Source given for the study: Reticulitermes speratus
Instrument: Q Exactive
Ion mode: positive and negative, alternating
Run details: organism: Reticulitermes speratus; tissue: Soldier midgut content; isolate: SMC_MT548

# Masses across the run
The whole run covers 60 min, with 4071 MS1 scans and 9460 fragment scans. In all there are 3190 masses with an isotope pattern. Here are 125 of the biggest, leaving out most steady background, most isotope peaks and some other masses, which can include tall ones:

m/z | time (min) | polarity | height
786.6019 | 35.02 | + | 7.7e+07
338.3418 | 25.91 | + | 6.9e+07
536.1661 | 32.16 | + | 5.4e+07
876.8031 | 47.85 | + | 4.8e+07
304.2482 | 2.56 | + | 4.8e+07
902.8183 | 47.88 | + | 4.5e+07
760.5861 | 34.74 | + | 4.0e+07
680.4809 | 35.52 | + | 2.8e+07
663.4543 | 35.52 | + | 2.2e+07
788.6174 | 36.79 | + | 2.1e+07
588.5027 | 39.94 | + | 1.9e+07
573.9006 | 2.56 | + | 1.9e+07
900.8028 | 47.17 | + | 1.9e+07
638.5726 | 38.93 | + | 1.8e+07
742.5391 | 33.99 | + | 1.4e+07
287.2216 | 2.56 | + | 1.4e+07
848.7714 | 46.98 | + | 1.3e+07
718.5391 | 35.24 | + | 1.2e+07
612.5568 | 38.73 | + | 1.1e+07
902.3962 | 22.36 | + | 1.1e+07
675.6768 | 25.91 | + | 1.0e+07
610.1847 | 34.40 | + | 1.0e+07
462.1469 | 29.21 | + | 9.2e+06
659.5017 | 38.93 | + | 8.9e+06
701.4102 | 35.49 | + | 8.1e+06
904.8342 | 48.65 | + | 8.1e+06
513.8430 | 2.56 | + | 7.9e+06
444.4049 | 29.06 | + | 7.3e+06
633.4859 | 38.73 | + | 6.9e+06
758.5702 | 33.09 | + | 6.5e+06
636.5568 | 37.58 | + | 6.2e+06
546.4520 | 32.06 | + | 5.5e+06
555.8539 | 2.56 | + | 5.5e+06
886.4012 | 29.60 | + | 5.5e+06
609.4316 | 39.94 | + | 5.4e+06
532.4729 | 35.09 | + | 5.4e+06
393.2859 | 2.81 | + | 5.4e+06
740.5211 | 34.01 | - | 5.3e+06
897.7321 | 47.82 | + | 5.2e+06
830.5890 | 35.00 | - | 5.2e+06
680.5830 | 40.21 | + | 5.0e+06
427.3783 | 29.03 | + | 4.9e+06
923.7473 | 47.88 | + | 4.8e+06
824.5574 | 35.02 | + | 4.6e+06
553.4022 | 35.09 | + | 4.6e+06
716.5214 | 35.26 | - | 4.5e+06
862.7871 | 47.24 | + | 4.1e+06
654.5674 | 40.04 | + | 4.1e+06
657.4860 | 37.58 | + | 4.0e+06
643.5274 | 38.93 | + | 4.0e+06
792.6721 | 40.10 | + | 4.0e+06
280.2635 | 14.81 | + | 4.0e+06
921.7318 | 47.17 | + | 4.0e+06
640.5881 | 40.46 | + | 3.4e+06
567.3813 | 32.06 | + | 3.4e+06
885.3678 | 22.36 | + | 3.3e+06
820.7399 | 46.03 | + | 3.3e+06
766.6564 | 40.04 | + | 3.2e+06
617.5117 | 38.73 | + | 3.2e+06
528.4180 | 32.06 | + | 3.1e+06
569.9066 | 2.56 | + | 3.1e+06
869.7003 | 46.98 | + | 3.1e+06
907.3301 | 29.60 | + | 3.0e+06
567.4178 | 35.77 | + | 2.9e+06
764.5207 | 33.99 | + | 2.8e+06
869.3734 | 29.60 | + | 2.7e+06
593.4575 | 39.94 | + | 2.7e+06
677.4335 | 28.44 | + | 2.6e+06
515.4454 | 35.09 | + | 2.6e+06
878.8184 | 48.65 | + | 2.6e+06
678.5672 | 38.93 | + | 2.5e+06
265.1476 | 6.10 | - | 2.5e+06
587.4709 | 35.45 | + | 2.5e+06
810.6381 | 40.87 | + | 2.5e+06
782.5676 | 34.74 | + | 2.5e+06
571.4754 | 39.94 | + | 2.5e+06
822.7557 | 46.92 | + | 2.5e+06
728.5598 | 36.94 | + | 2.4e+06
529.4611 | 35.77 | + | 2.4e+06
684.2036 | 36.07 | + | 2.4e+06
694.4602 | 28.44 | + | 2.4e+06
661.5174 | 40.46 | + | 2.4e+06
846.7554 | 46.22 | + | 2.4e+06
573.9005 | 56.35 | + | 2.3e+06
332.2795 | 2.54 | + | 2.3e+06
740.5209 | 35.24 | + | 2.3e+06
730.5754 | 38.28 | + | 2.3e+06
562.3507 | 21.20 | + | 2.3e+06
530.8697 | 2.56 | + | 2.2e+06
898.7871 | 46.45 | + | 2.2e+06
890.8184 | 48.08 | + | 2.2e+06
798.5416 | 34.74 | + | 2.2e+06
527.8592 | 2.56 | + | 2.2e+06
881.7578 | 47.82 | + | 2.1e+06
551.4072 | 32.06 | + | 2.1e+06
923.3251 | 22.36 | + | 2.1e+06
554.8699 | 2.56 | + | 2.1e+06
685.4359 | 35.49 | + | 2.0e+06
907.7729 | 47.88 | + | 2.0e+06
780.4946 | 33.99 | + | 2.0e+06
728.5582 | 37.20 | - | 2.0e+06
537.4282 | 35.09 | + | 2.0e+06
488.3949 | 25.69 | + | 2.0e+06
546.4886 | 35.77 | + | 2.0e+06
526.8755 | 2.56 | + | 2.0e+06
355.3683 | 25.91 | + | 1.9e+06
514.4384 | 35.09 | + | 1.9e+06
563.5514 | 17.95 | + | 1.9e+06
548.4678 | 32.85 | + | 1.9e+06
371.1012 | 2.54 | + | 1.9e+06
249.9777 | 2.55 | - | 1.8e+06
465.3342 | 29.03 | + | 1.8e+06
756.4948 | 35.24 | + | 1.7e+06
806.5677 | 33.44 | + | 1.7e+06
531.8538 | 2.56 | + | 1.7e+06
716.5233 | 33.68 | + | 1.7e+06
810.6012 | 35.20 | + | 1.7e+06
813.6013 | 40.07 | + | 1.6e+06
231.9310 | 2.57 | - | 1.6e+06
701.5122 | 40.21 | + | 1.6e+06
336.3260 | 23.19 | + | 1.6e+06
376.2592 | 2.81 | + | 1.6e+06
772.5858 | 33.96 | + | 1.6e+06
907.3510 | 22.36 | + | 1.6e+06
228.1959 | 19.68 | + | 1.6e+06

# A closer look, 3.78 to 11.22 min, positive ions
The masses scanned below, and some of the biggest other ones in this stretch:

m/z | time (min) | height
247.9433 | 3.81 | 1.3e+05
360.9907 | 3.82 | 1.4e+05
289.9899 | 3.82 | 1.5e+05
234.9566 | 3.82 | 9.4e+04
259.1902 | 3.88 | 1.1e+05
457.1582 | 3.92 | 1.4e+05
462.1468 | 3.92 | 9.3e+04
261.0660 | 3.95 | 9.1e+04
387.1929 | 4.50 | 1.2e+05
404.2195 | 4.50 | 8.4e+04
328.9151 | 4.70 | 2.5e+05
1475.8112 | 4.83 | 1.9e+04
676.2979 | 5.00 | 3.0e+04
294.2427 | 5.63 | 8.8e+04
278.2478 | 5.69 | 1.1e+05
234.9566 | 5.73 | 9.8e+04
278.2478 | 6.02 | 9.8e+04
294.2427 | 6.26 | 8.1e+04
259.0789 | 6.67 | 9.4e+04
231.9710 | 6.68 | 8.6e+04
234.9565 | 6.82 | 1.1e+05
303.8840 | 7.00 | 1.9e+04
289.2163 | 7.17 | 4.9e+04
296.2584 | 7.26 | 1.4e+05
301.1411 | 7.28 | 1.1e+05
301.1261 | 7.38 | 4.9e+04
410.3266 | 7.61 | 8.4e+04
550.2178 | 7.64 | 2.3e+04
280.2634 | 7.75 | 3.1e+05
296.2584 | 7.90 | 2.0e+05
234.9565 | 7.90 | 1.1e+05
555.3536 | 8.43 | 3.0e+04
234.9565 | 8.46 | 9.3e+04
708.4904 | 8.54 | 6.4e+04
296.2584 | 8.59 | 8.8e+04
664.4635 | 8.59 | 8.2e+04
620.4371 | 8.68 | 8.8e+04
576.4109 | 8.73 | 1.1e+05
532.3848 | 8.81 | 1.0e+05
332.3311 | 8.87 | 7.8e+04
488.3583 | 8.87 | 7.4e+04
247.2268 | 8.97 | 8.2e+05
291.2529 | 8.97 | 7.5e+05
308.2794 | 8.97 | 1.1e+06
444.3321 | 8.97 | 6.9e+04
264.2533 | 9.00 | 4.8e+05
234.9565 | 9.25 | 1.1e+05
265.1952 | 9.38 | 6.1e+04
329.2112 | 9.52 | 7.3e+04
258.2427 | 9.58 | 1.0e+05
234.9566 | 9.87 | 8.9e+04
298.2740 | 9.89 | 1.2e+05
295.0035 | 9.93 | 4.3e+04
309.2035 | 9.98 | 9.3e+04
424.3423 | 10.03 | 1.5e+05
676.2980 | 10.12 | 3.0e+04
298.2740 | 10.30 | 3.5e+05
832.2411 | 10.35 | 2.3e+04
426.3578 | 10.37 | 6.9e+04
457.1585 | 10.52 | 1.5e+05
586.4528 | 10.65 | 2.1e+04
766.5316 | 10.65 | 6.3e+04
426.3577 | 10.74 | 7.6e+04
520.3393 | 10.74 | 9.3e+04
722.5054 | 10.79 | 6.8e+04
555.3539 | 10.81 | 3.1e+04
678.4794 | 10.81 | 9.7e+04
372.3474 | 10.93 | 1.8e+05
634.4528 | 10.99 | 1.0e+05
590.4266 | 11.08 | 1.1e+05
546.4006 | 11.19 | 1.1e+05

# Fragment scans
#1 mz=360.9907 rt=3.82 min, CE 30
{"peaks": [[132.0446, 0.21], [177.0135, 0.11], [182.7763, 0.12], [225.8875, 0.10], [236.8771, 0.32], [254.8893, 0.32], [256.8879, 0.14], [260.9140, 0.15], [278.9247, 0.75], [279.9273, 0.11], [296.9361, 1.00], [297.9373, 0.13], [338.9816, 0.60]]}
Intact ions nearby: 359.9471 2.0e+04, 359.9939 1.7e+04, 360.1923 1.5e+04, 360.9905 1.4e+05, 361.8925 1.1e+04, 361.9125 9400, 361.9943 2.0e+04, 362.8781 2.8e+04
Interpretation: Reads as inorganic or metal-containing ion.

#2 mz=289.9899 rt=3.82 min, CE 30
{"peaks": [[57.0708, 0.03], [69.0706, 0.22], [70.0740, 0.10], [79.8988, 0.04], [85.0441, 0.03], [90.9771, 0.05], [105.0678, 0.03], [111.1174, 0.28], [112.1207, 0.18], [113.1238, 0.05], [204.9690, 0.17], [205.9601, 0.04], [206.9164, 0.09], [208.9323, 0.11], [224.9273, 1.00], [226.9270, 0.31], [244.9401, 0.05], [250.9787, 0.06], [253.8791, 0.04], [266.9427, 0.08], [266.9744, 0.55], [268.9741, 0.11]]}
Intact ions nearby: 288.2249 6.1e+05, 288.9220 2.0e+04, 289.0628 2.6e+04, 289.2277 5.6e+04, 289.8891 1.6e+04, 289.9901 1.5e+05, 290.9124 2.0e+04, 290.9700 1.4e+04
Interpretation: Reads as inorganic or metal-containing ion.

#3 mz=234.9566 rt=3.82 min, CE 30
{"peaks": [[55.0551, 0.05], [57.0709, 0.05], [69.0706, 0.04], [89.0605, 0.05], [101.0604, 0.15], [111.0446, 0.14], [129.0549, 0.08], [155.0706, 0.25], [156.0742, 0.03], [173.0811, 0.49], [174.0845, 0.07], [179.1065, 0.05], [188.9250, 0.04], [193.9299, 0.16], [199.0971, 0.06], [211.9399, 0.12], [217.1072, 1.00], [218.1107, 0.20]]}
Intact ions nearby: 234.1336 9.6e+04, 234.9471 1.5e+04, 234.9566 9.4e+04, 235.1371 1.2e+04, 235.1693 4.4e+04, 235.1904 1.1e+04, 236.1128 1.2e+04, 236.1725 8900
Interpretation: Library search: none. No confident formula.

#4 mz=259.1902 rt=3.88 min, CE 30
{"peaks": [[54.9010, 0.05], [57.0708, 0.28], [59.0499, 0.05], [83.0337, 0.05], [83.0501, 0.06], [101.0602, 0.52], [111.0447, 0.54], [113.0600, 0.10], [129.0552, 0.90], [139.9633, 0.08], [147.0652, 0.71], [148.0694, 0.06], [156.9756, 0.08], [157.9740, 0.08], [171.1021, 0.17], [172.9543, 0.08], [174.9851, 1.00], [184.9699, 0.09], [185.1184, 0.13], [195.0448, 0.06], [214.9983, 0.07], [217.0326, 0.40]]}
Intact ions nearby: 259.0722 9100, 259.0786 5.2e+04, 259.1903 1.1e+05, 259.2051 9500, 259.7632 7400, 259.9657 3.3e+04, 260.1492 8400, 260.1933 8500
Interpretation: [M+H]+ of C14H26O4; best candidate, uncertain: dibutyladipate, CCCCOC(=O)CCCCC(=O)OCCCC. The spectrum may be mixed.
Annotated peaks:
185.1184 C10H17O3+ (loss of C4H10O)
171.1021 C9H15O3+ (loss of C5H12O)
147.0652 C6H11O4+ (loss of C8H16)
129.0552 C6H9O3+ (loss of C8H18O)
113.0600 C6H9O2+ (loss of C8H18O2)
111.0447 C6H7O2+
101.0602 C5H9O2+ (loss of C9H18O2)
83.0501 C5H7O+ (loss of C9H20O3)
59.0499 C3H7O+
57.0708 C4H9+
Candidates for C14H26O4 [M+H]+, with the chance of each:
0.54 dibutyladipate, CCCCOC(=O)CCCCC(=O)OCCCC
0.19 Diisobutyl adipate, CC(C)COC(=O)CCCCC(=O)OCC(C)C
0.27 none of these

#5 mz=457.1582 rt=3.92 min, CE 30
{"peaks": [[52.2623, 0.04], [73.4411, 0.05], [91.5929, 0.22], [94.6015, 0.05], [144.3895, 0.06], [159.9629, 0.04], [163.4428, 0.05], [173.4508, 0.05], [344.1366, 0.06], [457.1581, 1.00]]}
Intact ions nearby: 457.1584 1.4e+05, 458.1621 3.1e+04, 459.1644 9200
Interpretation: Ion formula C21H26N2NaO8+; adduct and structure open. Another ion of the same compound would help confirm this.

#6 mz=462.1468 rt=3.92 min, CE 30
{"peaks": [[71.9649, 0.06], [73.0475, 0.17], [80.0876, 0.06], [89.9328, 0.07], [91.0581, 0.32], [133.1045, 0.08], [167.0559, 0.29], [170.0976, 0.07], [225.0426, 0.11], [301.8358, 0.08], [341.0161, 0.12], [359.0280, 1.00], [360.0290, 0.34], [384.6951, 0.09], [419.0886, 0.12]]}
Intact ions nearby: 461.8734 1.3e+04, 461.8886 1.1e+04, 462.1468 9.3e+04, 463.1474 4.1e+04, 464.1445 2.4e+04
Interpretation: Reads as siloxane background ion.

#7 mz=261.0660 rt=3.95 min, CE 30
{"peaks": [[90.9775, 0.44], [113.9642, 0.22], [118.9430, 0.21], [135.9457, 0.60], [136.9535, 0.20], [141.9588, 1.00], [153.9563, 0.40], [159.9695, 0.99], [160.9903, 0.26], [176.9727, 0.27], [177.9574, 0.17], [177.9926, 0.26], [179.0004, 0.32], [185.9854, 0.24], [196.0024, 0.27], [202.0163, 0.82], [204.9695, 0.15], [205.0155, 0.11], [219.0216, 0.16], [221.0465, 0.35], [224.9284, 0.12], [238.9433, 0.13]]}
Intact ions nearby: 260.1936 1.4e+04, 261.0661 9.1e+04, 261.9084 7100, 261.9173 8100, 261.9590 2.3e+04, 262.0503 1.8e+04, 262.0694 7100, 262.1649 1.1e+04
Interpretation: Reads as iron adduct ion (FeC9H19NO4+).

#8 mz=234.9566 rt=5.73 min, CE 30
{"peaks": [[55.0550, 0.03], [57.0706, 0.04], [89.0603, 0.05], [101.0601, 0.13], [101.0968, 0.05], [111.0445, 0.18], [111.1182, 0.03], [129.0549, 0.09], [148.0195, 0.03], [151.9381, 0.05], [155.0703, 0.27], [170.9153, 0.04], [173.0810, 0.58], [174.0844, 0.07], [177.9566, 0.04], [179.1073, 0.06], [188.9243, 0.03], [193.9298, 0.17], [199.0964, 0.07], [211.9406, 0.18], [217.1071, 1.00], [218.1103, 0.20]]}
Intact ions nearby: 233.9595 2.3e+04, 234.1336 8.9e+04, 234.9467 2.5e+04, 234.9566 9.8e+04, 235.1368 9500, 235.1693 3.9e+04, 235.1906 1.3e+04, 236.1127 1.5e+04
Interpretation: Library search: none. No confident formula.

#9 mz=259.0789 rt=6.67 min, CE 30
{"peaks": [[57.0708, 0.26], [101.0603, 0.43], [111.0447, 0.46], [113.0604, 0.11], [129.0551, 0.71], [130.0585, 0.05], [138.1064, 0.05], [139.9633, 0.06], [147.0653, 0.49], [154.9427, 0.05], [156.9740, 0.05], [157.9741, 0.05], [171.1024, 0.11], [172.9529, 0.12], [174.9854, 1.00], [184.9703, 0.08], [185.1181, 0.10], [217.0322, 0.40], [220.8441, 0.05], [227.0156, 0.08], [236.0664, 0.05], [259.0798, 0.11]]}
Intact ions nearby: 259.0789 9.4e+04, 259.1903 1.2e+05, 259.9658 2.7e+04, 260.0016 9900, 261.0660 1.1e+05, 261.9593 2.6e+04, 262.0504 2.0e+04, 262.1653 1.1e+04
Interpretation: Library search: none. Formula candidates: C9H16NaO7+, score 0.28. Precursor loses C3H6 to 217.0322. The spectrum may be mixed.

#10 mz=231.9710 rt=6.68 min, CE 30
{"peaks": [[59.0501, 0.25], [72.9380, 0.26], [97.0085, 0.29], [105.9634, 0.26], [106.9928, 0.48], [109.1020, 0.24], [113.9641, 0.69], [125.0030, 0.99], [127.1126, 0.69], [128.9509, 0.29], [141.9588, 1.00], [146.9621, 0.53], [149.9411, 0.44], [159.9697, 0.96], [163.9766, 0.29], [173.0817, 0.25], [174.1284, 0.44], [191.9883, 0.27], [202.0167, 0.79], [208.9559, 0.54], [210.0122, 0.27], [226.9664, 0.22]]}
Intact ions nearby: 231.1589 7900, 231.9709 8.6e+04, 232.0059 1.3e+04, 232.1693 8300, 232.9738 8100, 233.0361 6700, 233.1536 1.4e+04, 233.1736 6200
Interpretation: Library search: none. No confident formula.

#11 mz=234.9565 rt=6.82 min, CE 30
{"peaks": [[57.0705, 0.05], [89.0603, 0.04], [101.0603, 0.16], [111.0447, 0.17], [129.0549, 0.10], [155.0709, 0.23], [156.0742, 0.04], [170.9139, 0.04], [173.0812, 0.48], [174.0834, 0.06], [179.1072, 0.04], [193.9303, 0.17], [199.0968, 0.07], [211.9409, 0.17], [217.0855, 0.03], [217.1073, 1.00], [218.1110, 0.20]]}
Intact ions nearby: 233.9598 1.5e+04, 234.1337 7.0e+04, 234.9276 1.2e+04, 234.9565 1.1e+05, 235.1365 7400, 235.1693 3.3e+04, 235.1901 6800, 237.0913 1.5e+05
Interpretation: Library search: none. No confident formula.

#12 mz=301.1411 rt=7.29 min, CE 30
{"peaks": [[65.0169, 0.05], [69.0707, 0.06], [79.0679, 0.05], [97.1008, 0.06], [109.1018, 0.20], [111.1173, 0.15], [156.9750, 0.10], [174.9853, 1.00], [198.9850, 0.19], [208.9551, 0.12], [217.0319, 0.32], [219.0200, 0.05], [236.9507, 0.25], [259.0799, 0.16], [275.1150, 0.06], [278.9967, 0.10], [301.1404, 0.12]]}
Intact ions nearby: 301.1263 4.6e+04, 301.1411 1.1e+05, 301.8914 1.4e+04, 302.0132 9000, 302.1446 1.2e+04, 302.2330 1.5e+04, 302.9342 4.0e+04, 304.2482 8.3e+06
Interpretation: Ion formula C16H22NaO4+; adduct and structure open. Another ion of the same compound would help confirm this. Some main peaks are unassigned, so the spectrum may be mixed.

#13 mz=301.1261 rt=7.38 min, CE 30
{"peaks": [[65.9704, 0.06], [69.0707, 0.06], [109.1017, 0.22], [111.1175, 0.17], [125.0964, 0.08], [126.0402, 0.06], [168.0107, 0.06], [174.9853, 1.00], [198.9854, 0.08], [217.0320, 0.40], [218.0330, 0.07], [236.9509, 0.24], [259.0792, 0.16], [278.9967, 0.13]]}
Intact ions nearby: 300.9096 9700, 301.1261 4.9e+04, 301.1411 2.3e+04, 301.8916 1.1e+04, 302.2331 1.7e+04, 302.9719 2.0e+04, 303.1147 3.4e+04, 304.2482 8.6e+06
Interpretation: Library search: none. Formula candidates: C18H21O2S+, score 0.30; C12H22NaO7+, score 0.21. Precursor loses C3H6 to 259.0792.

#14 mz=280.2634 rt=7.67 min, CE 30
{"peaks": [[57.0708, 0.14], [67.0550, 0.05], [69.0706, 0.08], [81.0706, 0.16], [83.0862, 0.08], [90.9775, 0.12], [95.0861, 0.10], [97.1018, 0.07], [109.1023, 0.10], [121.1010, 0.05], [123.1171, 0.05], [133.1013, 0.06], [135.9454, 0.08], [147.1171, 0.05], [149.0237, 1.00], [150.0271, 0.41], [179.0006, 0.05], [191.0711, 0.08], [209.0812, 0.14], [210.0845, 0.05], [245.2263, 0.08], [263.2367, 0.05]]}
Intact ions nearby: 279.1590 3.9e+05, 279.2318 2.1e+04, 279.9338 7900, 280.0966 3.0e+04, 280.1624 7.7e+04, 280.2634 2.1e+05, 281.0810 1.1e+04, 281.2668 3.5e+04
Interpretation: Best ion formula, uncertain: C18H34NO+. This spectrum alone may not be enough to confirm it. Some main peaks are unassigned, so the spectrum may be mixed.

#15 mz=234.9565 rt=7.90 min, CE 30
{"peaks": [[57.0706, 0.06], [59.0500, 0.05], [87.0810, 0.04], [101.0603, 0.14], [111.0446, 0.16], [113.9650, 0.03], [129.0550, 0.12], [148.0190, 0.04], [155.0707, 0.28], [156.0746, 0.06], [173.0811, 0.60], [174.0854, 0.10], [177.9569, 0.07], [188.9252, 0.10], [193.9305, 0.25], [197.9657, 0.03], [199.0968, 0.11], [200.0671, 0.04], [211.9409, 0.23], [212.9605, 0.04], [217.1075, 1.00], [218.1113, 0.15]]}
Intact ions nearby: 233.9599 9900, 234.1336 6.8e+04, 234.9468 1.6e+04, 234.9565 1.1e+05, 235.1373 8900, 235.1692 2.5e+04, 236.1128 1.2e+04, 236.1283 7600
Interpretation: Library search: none. No confident formula.

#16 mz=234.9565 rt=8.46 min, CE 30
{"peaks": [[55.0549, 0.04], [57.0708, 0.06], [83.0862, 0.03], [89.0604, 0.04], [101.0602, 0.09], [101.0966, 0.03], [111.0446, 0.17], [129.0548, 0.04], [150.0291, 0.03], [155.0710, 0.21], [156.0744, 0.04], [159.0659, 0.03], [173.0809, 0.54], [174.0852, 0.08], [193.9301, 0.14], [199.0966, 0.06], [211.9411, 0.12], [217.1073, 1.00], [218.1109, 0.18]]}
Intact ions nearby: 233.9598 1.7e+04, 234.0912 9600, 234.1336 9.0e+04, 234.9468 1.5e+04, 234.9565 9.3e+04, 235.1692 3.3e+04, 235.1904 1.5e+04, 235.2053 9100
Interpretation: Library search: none. No confident formula.

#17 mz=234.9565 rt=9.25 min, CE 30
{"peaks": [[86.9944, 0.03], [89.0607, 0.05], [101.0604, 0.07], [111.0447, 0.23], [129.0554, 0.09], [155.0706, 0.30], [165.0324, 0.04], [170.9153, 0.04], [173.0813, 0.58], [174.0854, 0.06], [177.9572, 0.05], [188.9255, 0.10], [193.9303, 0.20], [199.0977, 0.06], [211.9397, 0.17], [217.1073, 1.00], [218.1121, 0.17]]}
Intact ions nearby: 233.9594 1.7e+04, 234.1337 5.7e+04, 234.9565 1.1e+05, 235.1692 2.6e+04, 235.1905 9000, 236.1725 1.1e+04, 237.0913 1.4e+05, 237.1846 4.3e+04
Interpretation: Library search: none. No confident formula.

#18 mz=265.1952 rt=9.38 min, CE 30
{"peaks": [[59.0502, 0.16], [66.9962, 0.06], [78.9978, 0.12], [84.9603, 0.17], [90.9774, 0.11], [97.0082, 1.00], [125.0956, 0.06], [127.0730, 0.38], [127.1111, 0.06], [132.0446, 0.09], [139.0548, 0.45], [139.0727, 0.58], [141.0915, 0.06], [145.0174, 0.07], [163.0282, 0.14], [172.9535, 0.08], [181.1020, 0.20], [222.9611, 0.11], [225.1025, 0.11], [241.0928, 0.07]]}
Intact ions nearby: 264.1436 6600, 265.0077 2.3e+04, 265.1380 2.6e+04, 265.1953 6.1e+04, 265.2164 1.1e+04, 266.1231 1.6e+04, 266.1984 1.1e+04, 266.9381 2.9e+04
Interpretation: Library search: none. No confident formula.

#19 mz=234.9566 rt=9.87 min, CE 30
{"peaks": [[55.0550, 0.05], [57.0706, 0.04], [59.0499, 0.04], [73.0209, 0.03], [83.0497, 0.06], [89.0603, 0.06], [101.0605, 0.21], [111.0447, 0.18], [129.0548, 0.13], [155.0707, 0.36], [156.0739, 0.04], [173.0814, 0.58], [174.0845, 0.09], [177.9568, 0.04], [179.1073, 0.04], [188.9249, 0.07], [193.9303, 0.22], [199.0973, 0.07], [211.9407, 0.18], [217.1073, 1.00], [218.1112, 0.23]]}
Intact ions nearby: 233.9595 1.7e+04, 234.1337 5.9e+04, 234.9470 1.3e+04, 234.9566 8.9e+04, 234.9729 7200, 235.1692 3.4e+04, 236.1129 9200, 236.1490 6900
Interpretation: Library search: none. No confident formula.

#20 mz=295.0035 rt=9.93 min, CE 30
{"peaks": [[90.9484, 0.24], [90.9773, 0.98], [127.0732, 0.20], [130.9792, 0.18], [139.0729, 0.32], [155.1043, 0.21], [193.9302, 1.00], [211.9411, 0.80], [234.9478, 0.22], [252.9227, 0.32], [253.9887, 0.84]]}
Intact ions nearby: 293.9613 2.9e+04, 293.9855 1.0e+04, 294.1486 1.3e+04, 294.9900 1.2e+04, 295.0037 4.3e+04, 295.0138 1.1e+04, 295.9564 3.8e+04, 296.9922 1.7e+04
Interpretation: Reads as inorganic or metal-containing ion.

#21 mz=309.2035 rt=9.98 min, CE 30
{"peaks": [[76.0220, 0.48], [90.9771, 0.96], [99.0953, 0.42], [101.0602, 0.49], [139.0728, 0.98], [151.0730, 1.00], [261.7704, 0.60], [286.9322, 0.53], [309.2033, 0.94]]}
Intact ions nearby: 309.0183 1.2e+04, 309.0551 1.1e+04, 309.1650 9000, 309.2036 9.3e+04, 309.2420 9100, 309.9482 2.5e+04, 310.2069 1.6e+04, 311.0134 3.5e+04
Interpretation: Ion formula C16H30NaO4+; adduct and structure open. Another ion of the same compound would help confirm this.

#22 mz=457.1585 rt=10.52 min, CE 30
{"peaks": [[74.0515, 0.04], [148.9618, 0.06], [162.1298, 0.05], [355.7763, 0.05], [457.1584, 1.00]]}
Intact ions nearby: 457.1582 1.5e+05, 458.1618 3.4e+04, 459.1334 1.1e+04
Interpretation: Ion formula C21H26N2NaO8+; adduct and structure open. Another ion of the same compound would help confirm this.

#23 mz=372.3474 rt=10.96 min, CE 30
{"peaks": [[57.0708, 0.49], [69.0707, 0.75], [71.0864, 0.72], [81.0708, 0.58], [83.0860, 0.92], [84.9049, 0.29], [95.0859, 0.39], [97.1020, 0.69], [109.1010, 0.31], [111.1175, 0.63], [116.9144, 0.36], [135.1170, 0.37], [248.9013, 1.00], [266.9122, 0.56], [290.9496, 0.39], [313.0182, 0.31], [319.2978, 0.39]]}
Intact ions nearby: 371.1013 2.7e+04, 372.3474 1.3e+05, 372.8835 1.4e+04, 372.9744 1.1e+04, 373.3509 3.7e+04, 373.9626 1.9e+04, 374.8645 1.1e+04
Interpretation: Ion formula C22H46NO3+; adduct and structure open.
Annotated peaks:
135.1170 C10H15+
111.1175 C8H15+
109.1010 C8H13+
97.1020 C7H13+
95.0859 C7H11+
83.0860 C6H11+
81.0708 C6H9+
71.0864 C5H11+
69.0707 C5H9+
57.0708 C4H9+

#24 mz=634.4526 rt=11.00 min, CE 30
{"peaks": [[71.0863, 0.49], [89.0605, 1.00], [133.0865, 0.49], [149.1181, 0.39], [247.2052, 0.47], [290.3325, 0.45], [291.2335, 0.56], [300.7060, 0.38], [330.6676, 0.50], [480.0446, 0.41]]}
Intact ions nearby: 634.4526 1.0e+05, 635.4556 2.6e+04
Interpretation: [M+NH4]+ of C33H60O10; best candidate, uncertain: Nonoxynol-9, CCCCCCCCCc1ccc(OCCOCCOCCOCCOCCOCCOCCOCCOCCO)cc1.
Annotated peaks:
291.2335 C19H31O2+
149.1181 C7H17O3+
133.0865 C6H13O3+
89.0605 C4H9O2+
71.0863 C5H11+
Candidates for C33H60O10 [M+NH4]+, with the chance of each:
0.62 Nonoxynol-9, CCCCCCCCCc1ccc(OCCOCCOCCOCCOCCOCCOCCOCCOCCO)cc1
0.38 none of these

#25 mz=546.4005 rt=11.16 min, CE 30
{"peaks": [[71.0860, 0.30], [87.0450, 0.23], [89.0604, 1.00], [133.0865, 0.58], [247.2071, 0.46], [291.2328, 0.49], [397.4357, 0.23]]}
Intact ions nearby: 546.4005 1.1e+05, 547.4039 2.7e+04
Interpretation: Tentatively CCCCCCCCCc1ccc(OCCOCCOCCOCCOCCOCCOCCO)cc1 or a related isomer (C29H52O8, [M+NH4]+).
Annotated peaks:
291.2328 C19H31O2+
247.2071 C17H27O+
87.0450 C4H7O2+
71.0860 C5H11+
Candidates for C29H52O8 [M+NH4]+, with the chance of each:
0.39 CCCCCCCCCc1ccc(OCCOCCOCCOCCOCCOCCOCCO)cc1
0.06 CCCCCCC(C)(C)c1ccc(OCCOCCOCCOCCOCCOCCOCCO)cc1
0.05 CCC(C)CCC(CC)c1ccc(OCCOCCOCCOCCOCCOCCOCCO)cc1
0.03 CC(C)CCCCCCc1ccc(OCCOCCOCCOCCOCCOCCOCCO)cc1
0.47 none of these

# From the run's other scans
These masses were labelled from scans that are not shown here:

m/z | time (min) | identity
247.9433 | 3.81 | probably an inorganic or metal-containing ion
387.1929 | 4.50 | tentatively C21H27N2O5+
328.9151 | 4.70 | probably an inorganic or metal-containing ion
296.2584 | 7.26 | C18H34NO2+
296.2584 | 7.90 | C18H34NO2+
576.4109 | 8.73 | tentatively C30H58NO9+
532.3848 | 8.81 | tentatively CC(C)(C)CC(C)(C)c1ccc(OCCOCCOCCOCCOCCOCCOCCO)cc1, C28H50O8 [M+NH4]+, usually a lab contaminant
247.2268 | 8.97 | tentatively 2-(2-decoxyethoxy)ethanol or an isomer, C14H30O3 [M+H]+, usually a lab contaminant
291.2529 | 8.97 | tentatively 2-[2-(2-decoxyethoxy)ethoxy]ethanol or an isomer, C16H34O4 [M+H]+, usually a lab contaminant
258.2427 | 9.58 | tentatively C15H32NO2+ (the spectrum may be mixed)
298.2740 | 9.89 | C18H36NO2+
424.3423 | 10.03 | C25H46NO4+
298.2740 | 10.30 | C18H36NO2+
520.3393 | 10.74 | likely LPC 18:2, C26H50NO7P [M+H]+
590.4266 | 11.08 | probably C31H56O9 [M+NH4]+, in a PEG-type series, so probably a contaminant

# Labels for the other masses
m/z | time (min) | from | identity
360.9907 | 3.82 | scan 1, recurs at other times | probably an inorganic or metal-containing ion (perhaps background, or a peak's tail)
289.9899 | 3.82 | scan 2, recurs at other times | probably an inorganic or metal-containing ion (perhaps background, or a peak's tail)
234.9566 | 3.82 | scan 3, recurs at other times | not assigned (perhaps background, or a peak's tail)
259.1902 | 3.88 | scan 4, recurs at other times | tentatively dibutyladipate, C14H26O4 [M+H]+ (the spectrum may be mixed), usually a lab contaminant (perhaps background, or a peak's tail)
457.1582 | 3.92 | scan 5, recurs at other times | probably C21H26N2NaO8+ (perhaps background, or a peak's tail)
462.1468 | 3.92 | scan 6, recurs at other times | probably a siloxane background ion (perhaps background, or a peak's tail)
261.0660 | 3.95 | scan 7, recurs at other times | probably an iron adduct ion (perhaps background, or a peak's tail)
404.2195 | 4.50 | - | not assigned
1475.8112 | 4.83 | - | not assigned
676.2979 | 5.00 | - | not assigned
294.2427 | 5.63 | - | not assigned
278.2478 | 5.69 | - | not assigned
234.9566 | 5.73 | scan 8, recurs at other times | not assigned (perhaps background, or a peak's tail)
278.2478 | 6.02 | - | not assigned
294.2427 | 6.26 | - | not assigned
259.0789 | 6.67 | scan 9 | not assigned
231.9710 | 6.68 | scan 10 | not assigned
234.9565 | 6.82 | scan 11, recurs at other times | not assigned (perhaps background, or a peak's tail)
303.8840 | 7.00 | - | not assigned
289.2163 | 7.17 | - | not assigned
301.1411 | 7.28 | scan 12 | probably C16H22NaO4+ (the spectrum may be mixed)
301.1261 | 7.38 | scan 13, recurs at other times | not assigned (perhaps background, or a peak's tail)
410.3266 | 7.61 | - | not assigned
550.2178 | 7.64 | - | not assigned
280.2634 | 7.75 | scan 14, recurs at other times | tentatively C18H34NO+ (the spectrum may be mixed) (perhaps background, or a peak's tail)
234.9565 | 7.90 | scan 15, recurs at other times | not assigned (perhaps background, or a peak's tail)
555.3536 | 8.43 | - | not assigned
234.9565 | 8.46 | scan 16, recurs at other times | not assigned (perhaps background, or a peak's tail)
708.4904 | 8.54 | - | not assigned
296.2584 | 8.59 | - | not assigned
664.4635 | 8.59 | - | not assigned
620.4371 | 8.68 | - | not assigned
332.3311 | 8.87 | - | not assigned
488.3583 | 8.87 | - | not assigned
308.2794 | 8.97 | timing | probably [M+NH4]+ of the molecule that gives 291.2529 (tentatively 2-[2-(2-decoxyethoxy)ethoxy]ethanol or an isomer), usually a lab contaminant
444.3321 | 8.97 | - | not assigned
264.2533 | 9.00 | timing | probably [M+NH4]+ of the molecule that gives 247.2268 (tentatively 2-(2-decoxyethoxy)ethanol or an isomer), usually a lab contaminant
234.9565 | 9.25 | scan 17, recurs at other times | not assigned (perhaps background, or a peak's tail)
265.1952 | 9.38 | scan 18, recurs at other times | not assigned (perhaps background, or a peak's tail)
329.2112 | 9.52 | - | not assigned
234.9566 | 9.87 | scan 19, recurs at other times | not assigned (perhaps background, or a peak's tail)
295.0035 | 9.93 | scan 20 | probably an inorganic or metal-containing ion
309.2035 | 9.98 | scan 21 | probably C16H30NaO4+
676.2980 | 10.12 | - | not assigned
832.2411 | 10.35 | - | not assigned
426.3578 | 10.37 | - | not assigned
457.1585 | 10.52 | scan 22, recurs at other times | probably C21H26N2NaO8+ (perhaps background, or a peak's tail)
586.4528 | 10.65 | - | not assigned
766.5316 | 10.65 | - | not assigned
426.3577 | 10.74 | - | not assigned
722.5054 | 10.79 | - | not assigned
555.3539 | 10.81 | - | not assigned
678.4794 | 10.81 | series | probably an ethoxylated polymer, in a series with steps of C2H4O
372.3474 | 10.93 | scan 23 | C22H46NO3+
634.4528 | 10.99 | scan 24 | tentatively Nonoxynol-9, C33H60O10 [M+NH4]+, usually a lab contaminant
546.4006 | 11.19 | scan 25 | tentatively CCCCCCCCCc1ccc(OCCOCCOCCOCCOCCOCCOCCO)cc1 or an isomer, C29H52O8 [M+NH4]+, usually a lab contaminant

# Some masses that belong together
- At 8.97 min, 2 masses probably come from one molecule, tentatively 2-(2-decoxyethoxy)ethanol or an isomer (C14H30O3), usually a lab contaminant: 247.2268 [M+H]+ and 264.2533 [M+NH4]+.
- At 8.97 min, 2 masses probably come from one molecule, tentatively 2-[2-(2-decoxyethoxy)ethoxy]ethanol or an isomer (C16H34O4), usually a lab contaminant: 291.2529 [M+H]+ and 308.2794 [M+NH4]+.